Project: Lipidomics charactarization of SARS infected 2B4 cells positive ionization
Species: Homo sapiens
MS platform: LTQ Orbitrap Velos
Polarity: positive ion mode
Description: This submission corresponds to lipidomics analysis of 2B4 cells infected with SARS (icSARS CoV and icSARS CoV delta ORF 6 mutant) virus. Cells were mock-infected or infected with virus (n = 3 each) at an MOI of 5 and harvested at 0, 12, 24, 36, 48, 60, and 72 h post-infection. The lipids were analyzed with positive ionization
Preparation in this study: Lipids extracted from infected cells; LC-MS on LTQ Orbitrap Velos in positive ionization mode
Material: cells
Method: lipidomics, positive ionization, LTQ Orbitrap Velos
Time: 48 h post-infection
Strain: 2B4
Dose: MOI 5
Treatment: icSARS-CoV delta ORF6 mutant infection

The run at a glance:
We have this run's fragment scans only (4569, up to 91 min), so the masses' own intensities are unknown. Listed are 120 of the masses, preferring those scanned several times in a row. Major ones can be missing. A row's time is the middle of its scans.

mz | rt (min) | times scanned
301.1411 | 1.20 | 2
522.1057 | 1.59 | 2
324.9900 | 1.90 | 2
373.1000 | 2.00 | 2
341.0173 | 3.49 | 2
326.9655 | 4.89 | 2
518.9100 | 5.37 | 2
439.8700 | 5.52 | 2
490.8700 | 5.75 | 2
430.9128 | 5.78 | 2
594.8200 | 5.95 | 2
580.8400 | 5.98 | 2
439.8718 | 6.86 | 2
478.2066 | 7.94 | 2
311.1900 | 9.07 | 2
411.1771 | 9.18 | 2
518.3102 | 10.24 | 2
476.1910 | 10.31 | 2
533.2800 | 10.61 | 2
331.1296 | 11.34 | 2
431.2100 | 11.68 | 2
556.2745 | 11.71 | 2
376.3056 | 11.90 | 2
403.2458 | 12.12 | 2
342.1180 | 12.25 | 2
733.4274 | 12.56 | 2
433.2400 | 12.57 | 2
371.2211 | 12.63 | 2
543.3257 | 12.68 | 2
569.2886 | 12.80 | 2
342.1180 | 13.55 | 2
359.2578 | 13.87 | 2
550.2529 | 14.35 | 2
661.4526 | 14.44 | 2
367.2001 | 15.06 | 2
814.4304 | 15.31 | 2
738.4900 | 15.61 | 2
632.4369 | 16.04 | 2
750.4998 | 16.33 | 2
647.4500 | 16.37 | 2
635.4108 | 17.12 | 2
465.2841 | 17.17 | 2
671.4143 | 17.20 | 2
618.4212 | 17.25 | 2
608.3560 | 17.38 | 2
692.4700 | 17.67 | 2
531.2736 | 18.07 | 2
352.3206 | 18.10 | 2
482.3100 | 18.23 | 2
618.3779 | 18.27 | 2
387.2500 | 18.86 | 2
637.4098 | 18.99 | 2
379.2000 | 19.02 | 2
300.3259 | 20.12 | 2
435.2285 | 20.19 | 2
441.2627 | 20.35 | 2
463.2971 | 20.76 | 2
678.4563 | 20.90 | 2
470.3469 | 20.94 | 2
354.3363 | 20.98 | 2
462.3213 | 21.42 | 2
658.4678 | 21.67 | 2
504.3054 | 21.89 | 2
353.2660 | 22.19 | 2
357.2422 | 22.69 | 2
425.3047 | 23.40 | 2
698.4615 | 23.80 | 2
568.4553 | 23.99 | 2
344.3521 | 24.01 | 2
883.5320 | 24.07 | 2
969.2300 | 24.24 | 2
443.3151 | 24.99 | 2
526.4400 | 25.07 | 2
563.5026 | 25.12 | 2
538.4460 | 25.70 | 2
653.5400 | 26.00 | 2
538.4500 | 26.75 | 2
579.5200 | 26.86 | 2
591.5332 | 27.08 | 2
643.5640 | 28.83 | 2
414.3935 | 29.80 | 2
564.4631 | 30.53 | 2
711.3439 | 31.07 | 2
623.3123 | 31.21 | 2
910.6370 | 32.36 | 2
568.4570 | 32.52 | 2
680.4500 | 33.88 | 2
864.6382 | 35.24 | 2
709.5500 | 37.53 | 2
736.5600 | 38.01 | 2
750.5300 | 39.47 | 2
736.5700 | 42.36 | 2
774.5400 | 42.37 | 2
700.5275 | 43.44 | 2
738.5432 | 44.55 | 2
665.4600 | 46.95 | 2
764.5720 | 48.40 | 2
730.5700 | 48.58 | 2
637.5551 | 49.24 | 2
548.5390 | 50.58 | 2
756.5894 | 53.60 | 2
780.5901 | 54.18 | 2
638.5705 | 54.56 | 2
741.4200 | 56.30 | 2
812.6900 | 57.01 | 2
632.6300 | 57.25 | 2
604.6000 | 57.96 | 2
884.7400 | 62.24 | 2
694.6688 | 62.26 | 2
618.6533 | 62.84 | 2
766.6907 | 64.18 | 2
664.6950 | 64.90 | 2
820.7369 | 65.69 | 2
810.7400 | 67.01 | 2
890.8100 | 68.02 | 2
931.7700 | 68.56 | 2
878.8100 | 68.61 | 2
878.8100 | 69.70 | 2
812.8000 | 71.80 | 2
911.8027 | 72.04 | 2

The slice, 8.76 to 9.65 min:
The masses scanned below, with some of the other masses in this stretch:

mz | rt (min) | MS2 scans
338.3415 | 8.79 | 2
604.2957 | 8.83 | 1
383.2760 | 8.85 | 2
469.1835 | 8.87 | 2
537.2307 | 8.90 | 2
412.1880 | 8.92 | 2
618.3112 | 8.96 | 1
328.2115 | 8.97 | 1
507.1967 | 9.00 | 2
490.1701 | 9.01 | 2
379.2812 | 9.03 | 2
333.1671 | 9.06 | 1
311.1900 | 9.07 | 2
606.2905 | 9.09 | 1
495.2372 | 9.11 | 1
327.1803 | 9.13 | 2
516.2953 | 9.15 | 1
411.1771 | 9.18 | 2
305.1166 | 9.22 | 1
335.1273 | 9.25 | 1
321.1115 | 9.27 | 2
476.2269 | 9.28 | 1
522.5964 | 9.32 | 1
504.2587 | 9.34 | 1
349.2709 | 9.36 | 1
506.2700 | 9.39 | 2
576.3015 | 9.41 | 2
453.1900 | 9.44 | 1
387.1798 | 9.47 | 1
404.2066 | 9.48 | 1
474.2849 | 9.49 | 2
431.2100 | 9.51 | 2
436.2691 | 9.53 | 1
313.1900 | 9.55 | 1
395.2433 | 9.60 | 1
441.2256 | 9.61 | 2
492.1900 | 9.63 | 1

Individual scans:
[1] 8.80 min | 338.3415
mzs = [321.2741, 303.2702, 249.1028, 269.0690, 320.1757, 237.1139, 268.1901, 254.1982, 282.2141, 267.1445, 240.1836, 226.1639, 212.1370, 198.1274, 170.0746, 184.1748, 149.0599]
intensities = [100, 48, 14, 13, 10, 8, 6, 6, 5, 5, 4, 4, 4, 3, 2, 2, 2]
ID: Composition C22H44NO+; not identified further. A better scan would help confirm this. Some main peaks are unassigned, so the spectrum may be mixed.

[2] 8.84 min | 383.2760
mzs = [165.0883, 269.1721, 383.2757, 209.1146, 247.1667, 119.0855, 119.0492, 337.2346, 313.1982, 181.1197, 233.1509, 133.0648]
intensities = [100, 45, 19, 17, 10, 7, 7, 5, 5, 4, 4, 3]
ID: Small ions: 119.0855 C9H11+. Ranked ion formulas (unconfirmed): C20H40NaO5+ 0.09. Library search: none.

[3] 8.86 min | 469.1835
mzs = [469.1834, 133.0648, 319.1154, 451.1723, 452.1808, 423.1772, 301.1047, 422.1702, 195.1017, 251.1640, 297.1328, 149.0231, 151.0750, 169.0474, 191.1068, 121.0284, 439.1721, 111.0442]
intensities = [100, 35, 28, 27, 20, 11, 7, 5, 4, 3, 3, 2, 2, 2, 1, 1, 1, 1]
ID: Best ion formula, uncertain: C24H30NaO8+. A better scan would help confirm this. Estimated probability 0.62.
Peaks: 121.0284 C7H5O2+ | 133.0648 C9H9O+ | 149.0231 C8H5O3+ | 151.0750 C9H11O2+ | 169.0474 C6H10NaO4+ | 191.1068 C12H15O2+ | 195.1017 C11H15O3+ | 251.1640 C15H23O3+ | 297.1328 C15H21O6+ loss of C9H9NaO2 | 301.1047 C15H18NaO5+ loss of C9H12O3 | 319.1154 C15H20NaO6+ loss of C9H10O2 | 422.1702 C23H27NaO6+• | 423.1772 C23H28NaO6+ loss of CH2O2 | 451.1723 C24H28NaO7+ loss of H2O | 452.1808 C24H29NaO7+• | 469.1834 C24H30NaO8+ precursor

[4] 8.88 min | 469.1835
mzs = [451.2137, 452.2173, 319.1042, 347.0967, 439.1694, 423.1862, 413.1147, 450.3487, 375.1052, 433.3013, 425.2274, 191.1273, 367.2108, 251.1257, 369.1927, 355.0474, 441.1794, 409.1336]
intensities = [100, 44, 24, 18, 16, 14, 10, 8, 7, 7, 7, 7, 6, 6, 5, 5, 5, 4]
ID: Best ion formula, uncertain: C24H30NaO8+. A better scan would help confirm this. Some main peaks are unassigned, so the spectrum may be mixed.

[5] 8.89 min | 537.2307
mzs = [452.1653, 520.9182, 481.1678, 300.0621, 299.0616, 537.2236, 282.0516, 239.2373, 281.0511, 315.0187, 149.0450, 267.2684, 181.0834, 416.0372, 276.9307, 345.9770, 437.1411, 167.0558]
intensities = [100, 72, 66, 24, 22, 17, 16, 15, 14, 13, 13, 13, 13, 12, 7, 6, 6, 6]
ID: Mass differences fit C4H8 to 481.1678. No confident formula. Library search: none.

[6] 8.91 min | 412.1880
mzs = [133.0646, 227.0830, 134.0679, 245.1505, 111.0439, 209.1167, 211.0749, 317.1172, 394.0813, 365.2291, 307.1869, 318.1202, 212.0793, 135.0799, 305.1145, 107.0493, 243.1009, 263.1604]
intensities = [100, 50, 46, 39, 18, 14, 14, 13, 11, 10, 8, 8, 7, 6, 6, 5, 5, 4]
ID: [M+NH4]+ of C21H27ClO5, probably CC(C)(c1ccc(OCC(O)CO)cc1)c1ccc(OCC(O)CCl)cc1. Estimated probability 0.82.
Chance of each structure for C21H27ClO5 [M+NH4]+: CC(C)(c1ccc(OCC(O)CO)cc1)c1ccc(OCC(O)CCl)cc1: 82% | none of these: 18%
Peaks: 107.0493 C7H7O+ | 111.0439 C6H7O2+ | 133.0646 C9H9O+ | 135.0799 C9H11O+ | 209.1167 C12H17O3+ | 211.0749 C14H11O2+ | 227.0830 C12H16ClO2+ loss of C9H15NO3 | 305.1145 C14H22ClO5+ loss of C7H9N | 317.1172 C18H20ClNO2+•

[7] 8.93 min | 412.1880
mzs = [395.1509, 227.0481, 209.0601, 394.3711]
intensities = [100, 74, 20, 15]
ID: Composition C21H31ClNO5+; not identified further. A better scan would help confirm this.

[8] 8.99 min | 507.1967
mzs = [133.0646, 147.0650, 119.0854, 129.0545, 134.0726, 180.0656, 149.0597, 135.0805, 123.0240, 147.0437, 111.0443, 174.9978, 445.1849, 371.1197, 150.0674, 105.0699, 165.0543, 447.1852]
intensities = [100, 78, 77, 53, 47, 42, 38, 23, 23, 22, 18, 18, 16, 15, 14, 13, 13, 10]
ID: Small ions: 135.0805 C9H11O+, 129.0545 C6H9O3+, 119.0854 C9H11+, 111.0443 C6H7O2+, 105.0699 C8H9+. Ranked ion formulas (unconfirmed): C24H31N2O10+ 0.40. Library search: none.

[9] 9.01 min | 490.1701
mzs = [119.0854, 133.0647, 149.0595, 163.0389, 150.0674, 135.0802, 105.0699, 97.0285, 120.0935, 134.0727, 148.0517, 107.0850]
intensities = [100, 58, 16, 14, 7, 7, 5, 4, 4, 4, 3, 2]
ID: Ranked ion formulas (unconfirmed): C24H28NO10+ 0.90. Under C24H28NO10+: assigned product ions: 163.0389 C9H7O3+, 149.0595 C9H9O2+, 135.0802 C9H11O+, 133.0647 C9H9O+, 119.0854 C9H11+, 105.0699 C8H9+, 97.0285 C5H5O2+. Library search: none.

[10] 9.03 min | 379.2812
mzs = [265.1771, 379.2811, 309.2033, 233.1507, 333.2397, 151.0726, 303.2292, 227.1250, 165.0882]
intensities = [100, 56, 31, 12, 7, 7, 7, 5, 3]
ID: Ranked ion formulas (unconfirmed): C21H40NaO4+ 0.22. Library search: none.

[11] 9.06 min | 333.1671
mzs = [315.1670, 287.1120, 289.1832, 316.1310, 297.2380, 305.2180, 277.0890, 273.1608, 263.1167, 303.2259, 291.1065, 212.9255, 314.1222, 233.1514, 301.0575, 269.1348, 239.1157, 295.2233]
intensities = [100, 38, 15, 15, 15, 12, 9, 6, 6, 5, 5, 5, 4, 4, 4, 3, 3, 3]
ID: Best ion formula, uncertain: C17H26NaO5+. This ion alone may not settle the call. Some main peaks are unassigned, so the spectrum may be mixed.

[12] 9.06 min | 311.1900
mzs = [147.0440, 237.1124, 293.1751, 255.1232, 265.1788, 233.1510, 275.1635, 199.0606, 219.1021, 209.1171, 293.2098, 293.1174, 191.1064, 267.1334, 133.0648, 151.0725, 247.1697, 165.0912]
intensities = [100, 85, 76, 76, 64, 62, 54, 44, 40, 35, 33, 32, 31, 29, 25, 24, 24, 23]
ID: No confident formula. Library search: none.

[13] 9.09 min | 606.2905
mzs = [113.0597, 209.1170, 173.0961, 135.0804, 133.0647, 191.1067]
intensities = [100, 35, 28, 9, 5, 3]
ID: C31H44NO11+; most likely C31H40O11 as [M+NH4]+. No structure assigned. Estimated probability 0.80.
Peaks: 113.0597 C6H9O2+ | 133.0647 C9H9O+ | 135.0804 C9H11O+ | 173.0961 C12H13O+ | 209.1170 C12H17O3+

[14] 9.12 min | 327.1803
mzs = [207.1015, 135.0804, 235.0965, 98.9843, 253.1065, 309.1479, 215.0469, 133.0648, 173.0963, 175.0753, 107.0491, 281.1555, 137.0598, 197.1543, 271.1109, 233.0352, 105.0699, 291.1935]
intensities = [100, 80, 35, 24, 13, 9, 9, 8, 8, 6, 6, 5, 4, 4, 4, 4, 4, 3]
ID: Best ion formula, uncertain: C17H27O6+. A better scan would help confirm this. Estimated probability 0.72.
Peaks: 107.0491 C7H7O+ | 133.0648 C9H9O+ loss of C8H18O5 | 135.0804 C9H11O+ loss of C8H16O5 | 137.0598 C8H9O2+ loss of C9H18O4 | 173.0963 C12H13O+ | 175.0753 C11H11O2+ | 197.1543 C12H21O2+ loss of C5H6O4 | 207.1015 C12H15O3+ loss of C5H12O3 | 253.1065 C13H17O5+ loss of C4H10O

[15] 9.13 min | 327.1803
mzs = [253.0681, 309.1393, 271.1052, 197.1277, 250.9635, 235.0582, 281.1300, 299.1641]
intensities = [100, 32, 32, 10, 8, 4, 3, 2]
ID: Best ion formula, uncertain: C17H27O6+. A better scan would help confirm this. Some main peaks are unassigned, so the spectrum may be mixed.

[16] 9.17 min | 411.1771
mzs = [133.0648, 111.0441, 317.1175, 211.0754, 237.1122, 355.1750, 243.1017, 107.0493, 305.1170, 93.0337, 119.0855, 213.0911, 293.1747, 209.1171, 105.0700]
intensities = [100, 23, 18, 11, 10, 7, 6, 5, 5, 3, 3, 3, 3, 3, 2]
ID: Best ion formula, uncertain: C22H28NaO6+. This ion alone may not settle the call. Estimated probability 0.84.
Peaks: 107.0493 C7H7O+ | 111.0441 C6H7O2+ | 133.0648 C9H9O+ | 211.0754 C14H11O2+ | 237.1122 C13H17O4+ loss of C9H11NaO2 | 243.1017 C15H15O3+ loss of C7H13NaO3 | 305.1170 C20H17O3+

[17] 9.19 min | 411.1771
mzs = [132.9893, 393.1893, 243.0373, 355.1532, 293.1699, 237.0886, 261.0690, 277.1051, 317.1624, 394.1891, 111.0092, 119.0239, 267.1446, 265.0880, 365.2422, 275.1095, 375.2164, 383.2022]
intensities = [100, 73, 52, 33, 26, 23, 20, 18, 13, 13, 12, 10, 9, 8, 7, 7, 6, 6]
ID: Best ion formula, uncertain: C22H28NaO6+.

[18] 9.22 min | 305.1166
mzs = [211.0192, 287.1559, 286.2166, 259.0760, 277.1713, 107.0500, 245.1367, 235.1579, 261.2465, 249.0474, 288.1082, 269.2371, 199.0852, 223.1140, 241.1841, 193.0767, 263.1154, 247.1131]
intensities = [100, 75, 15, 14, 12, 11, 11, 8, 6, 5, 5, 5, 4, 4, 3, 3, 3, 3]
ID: Best ion formula, uncertain: C20H17O3+. A better scan would help confirm this. Some main peaks are unassigned, so the spectrum may be mixed.

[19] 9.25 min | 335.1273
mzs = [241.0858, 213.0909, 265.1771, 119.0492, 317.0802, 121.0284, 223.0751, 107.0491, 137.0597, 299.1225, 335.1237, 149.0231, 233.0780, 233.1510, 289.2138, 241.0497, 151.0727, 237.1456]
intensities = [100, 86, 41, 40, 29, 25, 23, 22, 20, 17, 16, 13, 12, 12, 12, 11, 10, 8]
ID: Best ion formula, uncertain: C21H19O4+. Estimated probability 0.59.
Peaks: 107.0491 C7H7O+ | 119.0492 C8H7O+ | 121.0284 C7H5O2+ | 137.0597 C8H9O2+ loss of C13H10O2 | 149.0231 C8H5O3+ loss of C13H14O | 213.0909 C14H13O2+ loss of C7H6O2 | 223.0751 C15H11O2+ loss of C6H8O2 | 241.0497 C14H9O4+ loss of C7H10 | 241.0858 C15H13O3+ loss of C6H6O

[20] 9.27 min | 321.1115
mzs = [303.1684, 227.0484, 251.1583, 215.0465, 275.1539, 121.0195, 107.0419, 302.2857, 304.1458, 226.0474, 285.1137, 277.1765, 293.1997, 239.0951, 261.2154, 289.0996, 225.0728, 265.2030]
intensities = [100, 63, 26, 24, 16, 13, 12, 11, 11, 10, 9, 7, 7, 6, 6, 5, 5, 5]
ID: Composition C20H17O4+; not identified further. A better scan would help confirm this. Some main peaks are unassigned, so the spectrum may be mixed.

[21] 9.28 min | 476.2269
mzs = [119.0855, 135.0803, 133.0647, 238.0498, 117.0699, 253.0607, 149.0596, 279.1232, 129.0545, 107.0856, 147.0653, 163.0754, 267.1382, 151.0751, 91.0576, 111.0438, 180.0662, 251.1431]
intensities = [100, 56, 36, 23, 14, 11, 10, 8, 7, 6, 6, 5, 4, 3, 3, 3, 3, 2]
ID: Ranked ion formulas (unconfirmed): C25H34NO8+ 0.76. The first would be C25H30O8 as [M+NH4]+. Under C25H34NO8+: assigned product ions: 279.1232 C15H19O5+, 267.1382 C18H19O2+, 238.0498 C14H8NO3+, 163.0754 C10H11O2+, 149.0596 C9H9O2+, 147.0653 C6H11O4+, 135.0803 C9H11O+, 133.0647 C9H9O+, 129.0545 C6H9O3+, 119.0855 C9H11+, 117.0699 C9H9+, 107.0856 C8H11+. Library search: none.

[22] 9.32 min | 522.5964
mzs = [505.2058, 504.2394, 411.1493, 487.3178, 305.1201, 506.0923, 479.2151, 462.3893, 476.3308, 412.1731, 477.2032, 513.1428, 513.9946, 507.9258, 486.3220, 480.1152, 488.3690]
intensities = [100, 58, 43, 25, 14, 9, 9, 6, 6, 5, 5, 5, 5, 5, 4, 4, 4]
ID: Best ion formula, uncertain: C36H76N+.

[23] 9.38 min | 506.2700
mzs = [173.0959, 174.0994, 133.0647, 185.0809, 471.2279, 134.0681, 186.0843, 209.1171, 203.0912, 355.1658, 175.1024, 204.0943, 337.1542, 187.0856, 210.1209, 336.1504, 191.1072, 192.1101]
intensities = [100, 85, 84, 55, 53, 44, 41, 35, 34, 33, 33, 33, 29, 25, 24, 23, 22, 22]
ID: No confident formula. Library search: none.

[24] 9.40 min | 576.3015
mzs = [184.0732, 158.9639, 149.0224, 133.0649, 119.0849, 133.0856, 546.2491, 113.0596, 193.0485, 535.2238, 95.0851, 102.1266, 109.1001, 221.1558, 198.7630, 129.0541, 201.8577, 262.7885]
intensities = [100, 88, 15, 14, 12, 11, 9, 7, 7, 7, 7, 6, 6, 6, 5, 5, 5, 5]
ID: Small ions: 119.0849 C9H11+, 113.0596 C6H9O2+, 95.0851 C7H11+. No confident formula. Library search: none.

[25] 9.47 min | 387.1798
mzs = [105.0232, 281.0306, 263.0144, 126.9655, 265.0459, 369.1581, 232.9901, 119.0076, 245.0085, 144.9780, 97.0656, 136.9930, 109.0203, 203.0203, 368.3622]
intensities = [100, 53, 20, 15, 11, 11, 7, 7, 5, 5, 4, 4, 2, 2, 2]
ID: Best ion formula, uncertain: C22H27O6+. A better scan would help confirm this. Some main peaks are unassigned, so the spectrum may be mixed.

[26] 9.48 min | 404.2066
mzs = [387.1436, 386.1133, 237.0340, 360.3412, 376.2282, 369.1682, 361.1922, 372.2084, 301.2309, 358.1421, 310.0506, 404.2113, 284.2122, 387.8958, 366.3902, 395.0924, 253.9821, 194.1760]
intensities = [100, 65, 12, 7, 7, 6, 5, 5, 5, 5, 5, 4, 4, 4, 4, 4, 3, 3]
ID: Best ion formula, uncertain: C22H30NO6+. A better scan would help confirm this. Some main peaks are unassigned, so the spectrum may be mixed.

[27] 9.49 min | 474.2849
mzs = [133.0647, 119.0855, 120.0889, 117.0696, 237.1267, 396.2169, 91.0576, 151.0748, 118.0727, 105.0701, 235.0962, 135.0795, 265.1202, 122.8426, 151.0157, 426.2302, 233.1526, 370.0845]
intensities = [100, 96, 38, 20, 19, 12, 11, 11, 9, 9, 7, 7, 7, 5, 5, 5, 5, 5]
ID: Small ions: 119.0855 C9H11+, 117.0696 C9H9+, 105.0701 C8H9+. No confident formula. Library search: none.

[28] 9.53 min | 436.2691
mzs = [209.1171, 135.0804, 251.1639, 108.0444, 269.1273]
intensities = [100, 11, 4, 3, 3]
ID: [M+NH4]+ of C24H34O6, probably CC(C)OCC(O)COc1ccc(C(C)(C)c2ccc(OCC(O)CO)cc2)cc1. Estimated probability 0.78.
Chance of each structure for C24H34O6 [M+NH4]+: CC(C)OCC(O)COc1ccc(C(C)(C)c2ccc(OCC(O)CO)cc2)cc1: 78% | none of these: 22%
Peaks: 135.0804 C9H11O+ | 209.1171 C12H17O3+

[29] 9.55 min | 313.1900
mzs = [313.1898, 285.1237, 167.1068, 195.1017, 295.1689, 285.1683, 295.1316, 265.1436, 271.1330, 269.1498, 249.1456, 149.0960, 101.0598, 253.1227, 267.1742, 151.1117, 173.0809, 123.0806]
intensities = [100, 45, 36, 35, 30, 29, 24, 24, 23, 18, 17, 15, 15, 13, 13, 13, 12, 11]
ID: Small ions: 151.1117 C10H15O+, 149.0960 C10H13O+, 123.0806 C8H11O+, 101.0598 C5H9O2+. No confident formula. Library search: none.

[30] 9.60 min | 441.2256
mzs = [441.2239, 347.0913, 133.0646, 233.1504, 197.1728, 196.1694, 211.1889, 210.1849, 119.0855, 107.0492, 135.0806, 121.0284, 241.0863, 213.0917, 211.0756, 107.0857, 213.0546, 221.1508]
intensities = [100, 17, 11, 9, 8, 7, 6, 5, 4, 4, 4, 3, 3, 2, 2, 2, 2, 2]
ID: Elutes with scan 28, and the two masses fit one molecule, C24H34O6, as [M+NH4]+ there and [M+Na]+ here. The ion is then C24H34NaO6+.
Peaks: 107.0492 C7H7O+ | 107.0857 C8H11+ | 119.0855 C9H11+ | 121.0284 C7H5O2+ | 133.0646 C9H9O+ | 135.0806 C9H11O+ | 211.0756 C14H11O2+ | 213.0546 C13H9O3+ | 213.0917 C14H13O2+ | 221.1508 C12H22NaO2+ | 233.1504 C13H22NaO2+ | 241.0863 C15H13O3+ | 441.2239 C24H34NaO6+ precursor

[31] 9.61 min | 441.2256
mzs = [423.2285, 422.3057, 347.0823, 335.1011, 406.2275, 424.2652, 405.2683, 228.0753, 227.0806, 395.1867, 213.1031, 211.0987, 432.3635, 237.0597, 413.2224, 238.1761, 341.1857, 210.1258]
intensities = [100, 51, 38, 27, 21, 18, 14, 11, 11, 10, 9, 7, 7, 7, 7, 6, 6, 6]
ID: Comes out with scan 28, and the two masses fit one molecule, C24H34O6, as [M+NH4]+ there and [M+Na]+ here. That would make the ion C24H34NaO6+.

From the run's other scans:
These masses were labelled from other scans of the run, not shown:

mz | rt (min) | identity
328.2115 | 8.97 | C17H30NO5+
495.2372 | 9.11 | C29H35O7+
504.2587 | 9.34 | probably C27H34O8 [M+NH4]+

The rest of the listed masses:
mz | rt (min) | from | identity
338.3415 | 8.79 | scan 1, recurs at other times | probably C22H44NO+ (the spectrum may be mixed) (perhaps background, or a peak's tail)
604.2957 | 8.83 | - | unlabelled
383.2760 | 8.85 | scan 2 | unlabelled
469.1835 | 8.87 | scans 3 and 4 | tentatively C24H30NaO8+
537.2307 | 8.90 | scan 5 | unlabelled
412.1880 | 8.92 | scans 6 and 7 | likely CC(C)(c1ccc(OCC(O)CO)cc1)c1ccc(OCC(O)CCl)cc1, C21H27ClO5 [M+NH4]+
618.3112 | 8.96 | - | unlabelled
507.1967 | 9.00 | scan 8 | unlabelled
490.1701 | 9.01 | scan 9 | unlabelled
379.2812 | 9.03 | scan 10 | unlabelled
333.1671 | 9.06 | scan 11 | tentatively C17H26NaO5+ (the spectrum may be mixed)
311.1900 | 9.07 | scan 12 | unlabelled
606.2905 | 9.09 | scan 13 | probably C31H40O11 [M+NH4]+
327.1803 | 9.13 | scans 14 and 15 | tentatively C17H27O6+
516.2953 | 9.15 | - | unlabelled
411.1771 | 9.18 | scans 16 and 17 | tentatively C22H28NaO6+
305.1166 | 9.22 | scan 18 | tentatively C20H17O3+ (the spectrum may be mixed)
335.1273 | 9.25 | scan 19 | tentatively C21H19O4+
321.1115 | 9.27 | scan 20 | probably C20H17O4+ (the spectrum may be mixed)
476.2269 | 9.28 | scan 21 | unlabelled
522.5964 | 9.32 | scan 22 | tentatively C36H76N+
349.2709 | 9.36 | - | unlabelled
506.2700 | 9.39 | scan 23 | unlabelled
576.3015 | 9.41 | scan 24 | unlabelled
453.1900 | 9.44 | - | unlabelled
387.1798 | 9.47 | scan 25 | tentatively C22H27O6+ (the spectrum may be mixed)
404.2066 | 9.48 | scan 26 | tentatively C22H30NO6+ (the spectrum may be mixed)
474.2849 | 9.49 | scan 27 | unlabelled
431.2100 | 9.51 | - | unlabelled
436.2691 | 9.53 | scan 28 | likely CC(C)OCC(O)COc1ccc(C(C)(C)c2ccc(OCC(O)CO)cc2)cc1, C24H34O6 [M+NH4]+, usually a lab contaminant
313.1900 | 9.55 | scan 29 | unlabelled
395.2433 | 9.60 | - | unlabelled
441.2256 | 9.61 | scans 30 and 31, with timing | probably [M+Na]+ of the molecule that gives 436.2691 (C24H34O6), usually a lab contaminant
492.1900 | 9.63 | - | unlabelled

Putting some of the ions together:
- At 9.53 min, 2 masses probably come from one molecule, likely CC(C)OCC(O)COc1ccc(C(C)(C)c2ccc(OCC(O)CO)cc2)cc1 (C24H34O6), usually a lab contaminant: 436.2691 [M+NH4]+ and 441.2256 [M+Na]+.